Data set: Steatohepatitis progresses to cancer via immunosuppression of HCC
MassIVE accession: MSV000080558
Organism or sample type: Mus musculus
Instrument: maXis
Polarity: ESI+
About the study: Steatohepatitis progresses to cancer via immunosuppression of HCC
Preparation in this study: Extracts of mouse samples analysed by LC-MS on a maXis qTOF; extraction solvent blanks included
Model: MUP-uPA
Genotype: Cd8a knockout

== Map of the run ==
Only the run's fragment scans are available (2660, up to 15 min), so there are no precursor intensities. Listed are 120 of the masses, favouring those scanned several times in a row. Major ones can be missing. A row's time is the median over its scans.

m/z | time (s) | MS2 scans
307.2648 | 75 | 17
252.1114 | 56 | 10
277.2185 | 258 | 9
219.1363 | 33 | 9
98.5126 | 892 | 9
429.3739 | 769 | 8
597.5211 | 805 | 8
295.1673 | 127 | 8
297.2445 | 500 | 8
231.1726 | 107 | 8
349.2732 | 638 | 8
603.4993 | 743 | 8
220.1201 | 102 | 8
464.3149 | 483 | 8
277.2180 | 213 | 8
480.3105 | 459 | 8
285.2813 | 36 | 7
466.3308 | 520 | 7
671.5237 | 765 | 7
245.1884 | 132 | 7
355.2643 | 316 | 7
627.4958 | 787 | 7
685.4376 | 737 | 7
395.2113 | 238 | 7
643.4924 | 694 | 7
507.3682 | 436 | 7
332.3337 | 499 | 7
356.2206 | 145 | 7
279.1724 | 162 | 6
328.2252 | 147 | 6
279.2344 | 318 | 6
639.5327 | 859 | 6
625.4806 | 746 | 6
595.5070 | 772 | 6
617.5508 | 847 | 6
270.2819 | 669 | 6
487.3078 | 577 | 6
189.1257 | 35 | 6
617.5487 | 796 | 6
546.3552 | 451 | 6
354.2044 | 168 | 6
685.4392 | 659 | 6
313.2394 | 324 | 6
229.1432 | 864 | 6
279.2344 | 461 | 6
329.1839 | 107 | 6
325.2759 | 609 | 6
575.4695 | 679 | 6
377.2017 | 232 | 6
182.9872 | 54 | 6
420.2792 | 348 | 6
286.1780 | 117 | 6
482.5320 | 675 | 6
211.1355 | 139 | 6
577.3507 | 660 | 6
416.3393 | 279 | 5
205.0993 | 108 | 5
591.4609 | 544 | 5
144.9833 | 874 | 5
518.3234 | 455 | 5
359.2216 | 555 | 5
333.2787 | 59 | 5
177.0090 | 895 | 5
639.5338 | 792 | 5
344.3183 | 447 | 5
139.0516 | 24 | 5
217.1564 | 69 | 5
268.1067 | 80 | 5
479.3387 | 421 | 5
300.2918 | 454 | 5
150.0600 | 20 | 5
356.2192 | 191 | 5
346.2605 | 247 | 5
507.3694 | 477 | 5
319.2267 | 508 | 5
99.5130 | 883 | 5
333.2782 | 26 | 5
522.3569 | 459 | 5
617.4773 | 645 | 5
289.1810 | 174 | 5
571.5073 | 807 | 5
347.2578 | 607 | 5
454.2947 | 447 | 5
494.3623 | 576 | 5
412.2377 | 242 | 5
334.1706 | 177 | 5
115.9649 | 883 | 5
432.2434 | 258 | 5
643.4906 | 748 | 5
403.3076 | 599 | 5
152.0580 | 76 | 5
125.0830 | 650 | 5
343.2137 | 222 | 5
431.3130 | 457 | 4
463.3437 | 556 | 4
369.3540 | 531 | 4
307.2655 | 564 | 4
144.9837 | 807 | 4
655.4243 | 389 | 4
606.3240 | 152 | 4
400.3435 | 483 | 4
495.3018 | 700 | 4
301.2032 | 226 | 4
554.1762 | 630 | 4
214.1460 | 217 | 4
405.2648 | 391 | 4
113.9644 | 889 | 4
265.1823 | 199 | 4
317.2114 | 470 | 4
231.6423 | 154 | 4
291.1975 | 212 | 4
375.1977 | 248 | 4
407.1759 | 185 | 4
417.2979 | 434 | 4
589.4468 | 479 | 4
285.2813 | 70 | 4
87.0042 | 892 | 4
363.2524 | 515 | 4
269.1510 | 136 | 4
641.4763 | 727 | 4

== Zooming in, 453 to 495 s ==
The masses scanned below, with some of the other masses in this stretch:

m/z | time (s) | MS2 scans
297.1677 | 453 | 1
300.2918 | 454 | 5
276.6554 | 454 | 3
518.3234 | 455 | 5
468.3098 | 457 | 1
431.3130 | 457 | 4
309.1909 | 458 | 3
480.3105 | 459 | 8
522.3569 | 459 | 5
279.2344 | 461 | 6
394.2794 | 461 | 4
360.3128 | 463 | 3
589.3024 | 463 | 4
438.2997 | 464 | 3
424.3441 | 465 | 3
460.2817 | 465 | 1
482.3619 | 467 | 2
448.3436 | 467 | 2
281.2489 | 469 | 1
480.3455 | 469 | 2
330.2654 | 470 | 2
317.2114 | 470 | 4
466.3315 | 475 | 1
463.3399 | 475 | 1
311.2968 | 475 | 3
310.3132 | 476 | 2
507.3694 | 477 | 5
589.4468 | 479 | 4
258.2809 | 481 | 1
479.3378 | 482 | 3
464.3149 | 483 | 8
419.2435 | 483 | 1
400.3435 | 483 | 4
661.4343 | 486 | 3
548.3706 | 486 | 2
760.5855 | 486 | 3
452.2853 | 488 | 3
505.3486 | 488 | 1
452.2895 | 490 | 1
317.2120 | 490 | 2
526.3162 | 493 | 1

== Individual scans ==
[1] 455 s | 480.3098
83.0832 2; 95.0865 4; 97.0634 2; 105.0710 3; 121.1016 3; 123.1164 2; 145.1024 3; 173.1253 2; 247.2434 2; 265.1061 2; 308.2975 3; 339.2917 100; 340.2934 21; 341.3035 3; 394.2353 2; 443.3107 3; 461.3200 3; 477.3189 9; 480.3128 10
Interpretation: [M+H]+ of LPE 18:1, C23H46NO7P (rule-based lipid annotation).

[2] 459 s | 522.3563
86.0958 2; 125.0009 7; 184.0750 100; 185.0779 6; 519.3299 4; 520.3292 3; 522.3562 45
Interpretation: Composition C26H53NO7P+; not identified further. Likely class: Glycerophospholipids.

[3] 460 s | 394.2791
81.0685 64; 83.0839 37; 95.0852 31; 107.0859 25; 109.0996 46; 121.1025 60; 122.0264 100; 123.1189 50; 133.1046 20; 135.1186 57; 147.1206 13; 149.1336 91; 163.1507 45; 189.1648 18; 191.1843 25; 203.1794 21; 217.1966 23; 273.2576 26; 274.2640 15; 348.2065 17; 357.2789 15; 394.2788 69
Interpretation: Likely formula C23H39NO2S ([M+H]+, ion C23H40NO2S+).
Possible structures for C23H39NO2S [M+H]+ (probability): S-geranylgeranyl-cysteine, CC(C)=CCCC(C)=CCCC(C)=CCCC(C)=CCSCC(N)C(=O)O: 0.45; CC(C)=CCCC(C)=CCC(C=C(C)CCC=C(C)C)SCC(N)C(=O)O: 0.06; CC(C)=CCCC(C)=CCCC(C)=CCCC(C)=CCNC(CS)C(=O)O: 0.06; other: 0.43

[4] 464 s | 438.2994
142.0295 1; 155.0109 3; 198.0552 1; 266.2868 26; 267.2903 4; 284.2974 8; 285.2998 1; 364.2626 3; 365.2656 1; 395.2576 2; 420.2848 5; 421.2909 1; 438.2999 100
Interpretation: Tentative: LPE O-16:1 (C21H44NO6P, [M+H]+).

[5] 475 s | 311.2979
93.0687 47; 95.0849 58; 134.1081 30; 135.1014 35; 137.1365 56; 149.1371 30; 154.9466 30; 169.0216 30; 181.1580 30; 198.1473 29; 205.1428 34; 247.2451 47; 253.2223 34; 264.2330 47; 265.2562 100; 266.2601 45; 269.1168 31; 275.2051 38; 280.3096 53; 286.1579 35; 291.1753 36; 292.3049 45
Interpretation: Neutral losses: C2H6O to 265.2562. Best ion formula, uncertain: C20H39O2+. A better scan would help confirm this.

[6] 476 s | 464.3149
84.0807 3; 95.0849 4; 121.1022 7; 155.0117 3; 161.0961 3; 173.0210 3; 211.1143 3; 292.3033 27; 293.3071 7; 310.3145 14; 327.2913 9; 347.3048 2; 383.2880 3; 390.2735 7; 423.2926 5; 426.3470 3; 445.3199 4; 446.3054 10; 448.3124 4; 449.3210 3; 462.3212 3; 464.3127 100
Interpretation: Neutral losses: H2O to 446.3054. Best ion formula, uncertain: C23H47NO6P+.

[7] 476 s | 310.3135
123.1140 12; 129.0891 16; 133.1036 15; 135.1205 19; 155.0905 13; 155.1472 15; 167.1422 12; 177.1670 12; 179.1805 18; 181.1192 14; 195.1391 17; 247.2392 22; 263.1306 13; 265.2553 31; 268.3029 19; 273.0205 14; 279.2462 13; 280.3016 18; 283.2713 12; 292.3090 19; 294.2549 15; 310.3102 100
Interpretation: Neutral losses: CH2O to 280.3016, C2H2O to 268.3029, C2H7N to 265.2553. Best ion formula, uncertain: C20H40NO+. A better scan would help confirm this. Some main peaks are unassigned, so the spectrum may be mixed.

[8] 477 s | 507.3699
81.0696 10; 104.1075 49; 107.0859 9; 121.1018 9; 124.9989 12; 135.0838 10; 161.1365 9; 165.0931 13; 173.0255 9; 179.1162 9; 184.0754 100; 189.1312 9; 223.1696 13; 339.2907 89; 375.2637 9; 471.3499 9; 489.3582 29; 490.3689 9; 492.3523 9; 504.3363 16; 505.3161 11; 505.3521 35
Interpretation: Neutral losses: H2O to 489.3582. By mass alone: 121.1018 C9H13+, 107.0859 C8H11+, 104.1075 C5H14NO+. Formula: undetermined. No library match.

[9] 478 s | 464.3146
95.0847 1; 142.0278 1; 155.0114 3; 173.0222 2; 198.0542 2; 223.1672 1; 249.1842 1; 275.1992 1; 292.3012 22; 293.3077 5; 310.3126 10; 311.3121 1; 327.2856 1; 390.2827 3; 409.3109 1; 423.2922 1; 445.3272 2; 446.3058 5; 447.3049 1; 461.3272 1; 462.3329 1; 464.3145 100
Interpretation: Likely formula C23H46NO6P ([M+H]+, ion C23H47NO6P+).
Possible structures for C23H46NO6P [M+H]+ (probability): CCCCCC=CCC=CCCCCCCCCNCCOP(=O)(O)OCC(O)CO (in silico): 0.14; other: 0.86

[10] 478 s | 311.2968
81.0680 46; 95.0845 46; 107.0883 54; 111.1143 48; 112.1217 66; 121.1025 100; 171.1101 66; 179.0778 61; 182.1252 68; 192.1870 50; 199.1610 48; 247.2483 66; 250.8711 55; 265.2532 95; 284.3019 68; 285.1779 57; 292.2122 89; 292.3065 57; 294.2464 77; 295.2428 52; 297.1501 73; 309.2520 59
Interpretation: Neutral losses: C2H6O to 265.2532. Best ion formula, uncertain: C20H39O2+. A better scan would help confirm this.

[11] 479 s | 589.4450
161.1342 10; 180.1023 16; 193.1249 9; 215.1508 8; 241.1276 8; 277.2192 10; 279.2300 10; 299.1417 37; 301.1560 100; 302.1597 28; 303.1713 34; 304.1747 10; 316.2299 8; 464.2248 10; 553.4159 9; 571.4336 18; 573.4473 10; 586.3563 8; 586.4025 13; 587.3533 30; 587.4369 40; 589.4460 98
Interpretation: Neutral losses: H2O to 571.4336. Tentatively the lipid FA 18:3;O (C18H30O3, [2M+H]+). Another ion of the same compound would help confirm this.

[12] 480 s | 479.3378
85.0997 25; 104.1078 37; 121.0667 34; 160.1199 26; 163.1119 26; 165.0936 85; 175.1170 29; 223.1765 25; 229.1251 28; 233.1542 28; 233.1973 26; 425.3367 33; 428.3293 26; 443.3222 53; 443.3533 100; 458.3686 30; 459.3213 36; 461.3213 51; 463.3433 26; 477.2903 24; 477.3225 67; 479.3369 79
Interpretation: By mass alone: 104.1078 C5H14NO+, 85.0997 C6H13+. Formula: undetermined. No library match.

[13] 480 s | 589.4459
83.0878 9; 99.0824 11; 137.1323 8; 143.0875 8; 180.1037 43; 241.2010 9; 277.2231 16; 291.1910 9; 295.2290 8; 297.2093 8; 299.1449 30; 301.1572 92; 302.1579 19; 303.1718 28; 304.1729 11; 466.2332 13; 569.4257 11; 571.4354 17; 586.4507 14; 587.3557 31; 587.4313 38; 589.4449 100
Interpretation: Neutral losses: H2O to 571.4354. Composition C36H61O6+; not identified further. Another ion of the same compound would help confirm this.

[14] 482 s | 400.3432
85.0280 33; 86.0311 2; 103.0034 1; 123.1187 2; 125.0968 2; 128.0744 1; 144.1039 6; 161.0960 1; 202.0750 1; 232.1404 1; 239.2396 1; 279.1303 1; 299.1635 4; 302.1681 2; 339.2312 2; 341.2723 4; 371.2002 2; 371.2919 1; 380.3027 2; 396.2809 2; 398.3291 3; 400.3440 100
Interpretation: Composition C23H46NO4+; not identified further.

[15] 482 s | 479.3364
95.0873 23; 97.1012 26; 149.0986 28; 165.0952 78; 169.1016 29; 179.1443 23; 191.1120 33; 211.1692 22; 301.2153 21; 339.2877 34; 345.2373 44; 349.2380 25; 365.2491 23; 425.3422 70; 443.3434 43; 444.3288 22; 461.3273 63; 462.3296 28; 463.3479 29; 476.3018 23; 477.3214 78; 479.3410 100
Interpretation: Neutral losses: H2O to 461.3273. By mass alone: 169.1016 C13H13+, 97.1012 C7H13+. Formula: undetermined. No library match.

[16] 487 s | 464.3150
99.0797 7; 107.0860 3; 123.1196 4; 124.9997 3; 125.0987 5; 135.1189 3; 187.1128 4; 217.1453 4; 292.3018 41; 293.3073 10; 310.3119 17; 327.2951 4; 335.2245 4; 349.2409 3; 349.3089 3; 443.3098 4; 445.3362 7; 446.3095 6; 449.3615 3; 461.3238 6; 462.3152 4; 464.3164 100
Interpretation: Best ion formula, uncertain: C23H47NO6P+.

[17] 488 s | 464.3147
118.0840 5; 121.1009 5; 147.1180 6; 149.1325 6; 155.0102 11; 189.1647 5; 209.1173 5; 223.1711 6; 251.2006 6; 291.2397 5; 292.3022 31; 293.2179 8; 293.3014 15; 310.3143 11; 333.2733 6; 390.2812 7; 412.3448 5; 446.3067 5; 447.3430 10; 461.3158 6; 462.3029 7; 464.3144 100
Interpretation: Neutral losses: H2O to 446.3067. Composition C23H47NO6P+; not identified further. A better scan would help confirm this.

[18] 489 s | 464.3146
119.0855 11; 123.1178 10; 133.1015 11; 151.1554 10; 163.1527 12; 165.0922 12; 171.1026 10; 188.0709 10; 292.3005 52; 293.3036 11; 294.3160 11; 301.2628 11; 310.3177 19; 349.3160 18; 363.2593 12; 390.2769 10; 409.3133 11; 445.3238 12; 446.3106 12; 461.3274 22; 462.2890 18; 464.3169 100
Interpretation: Composition C23H47NO6P+; not identified further. A better scan would help confirm this.

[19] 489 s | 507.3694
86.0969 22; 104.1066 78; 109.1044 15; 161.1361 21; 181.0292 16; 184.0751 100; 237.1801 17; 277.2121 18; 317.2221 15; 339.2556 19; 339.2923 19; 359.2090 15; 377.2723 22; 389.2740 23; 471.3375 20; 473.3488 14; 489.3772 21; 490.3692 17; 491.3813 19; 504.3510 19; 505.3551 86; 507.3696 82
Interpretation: By mass alone: 104.1066 C5H14NO+, 86.0969 C5H12N+. Formula: undetermined. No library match.

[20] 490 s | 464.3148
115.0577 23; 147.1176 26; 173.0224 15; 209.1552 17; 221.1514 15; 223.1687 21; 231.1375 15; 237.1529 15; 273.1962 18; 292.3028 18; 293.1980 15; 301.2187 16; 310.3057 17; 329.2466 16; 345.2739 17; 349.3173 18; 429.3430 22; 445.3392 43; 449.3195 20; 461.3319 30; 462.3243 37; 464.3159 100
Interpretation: Composition C23H47NO6P+; not identified further. A better scan would help confirm this.

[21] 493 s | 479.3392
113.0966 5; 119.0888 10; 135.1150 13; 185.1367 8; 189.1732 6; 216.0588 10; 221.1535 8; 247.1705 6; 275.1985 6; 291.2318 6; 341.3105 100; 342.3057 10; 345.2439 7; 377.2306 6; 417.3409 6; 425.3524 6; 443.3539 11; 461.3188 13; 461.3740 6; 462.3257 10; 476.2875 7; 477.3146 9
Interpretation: Best ion formula, uncertain: C28H47O6+. A better scan would help confirm this. Some main peaks are unassigned, so the spectrum may be mixed.

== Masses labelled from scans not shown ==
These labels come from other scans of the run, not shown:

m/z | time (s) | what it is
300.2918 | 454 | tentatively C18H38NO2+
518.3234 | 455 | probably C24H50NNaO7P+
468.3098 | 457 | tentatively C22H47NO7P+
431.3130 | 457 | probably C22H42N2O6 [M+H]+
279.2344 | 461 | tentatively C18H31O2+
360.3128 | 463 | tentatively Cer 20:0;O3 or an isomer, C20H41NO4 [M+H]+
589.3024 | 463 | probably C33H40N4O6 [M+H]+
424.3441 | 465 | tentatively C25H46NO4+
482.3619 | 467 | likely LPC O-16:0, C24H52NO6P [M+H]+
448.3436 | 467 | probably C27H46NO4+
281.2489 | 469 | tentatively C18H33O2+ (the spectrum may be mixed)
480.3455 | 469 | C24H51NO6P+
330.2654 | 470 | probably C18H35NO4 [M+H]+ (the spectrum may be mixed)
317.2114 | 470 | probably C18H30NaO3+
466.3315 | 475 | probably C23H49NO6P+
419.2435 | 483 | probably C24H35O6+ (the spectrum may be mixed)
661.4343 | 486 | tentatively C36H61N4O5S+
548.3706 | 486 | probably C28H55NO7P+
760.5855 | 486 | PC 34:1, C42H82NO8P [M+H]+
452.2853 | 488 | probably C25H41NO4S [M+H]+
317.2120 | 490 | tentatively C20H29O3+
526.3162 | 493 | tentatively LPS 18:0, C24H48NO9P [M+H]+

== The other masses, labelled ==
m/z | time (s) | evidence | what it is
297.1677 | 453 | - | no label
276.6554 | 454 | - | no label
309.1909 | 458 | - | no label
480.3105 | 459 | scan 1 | LPE 18:1, C23H46NO7P [M+H]+
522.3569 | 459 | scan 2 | C26H53NO7P+
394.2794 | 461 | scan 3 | probably C23H39NO2S [M+H]+
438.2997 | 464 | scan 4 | tentatively LPE O-16:1 or an isomer, C21H44NO6P [M+H]+
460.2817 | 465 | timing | probably [M+Na]+ of the molecule that gives 438.2997 (tentatively LPE O-16:1 or an isomer)
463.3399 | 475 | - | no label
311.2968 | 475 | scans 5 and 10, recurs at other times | tentatively C20H39O2+ (perhaps background, or a peak's tail)
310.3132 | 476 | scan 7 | tentatively C20H40NO+ (the spectrum may be mixed)
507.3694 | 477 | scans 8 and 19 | no label
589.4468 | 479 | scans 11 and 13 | tentatively FA 18:3;O, C18H30O3 [2M+H]+
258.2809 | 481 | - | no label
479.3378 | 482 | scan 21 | tentatively C28H47O6+ (the spectrum may be mixed)
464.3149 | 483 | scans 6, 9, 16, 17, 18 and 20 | probably C23H46NO6P [M+H]+
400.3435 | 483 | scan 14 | C23H46NO4+
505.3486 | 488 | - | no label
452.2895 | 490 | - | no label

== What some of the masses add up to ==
- At 464 s, 2 masses probably come from one molecule, tentatively LPE O-16:1 or an isomer (C21H44NO6P): 438.2997 [M+H]+ and 460.2817 [M+Na]+.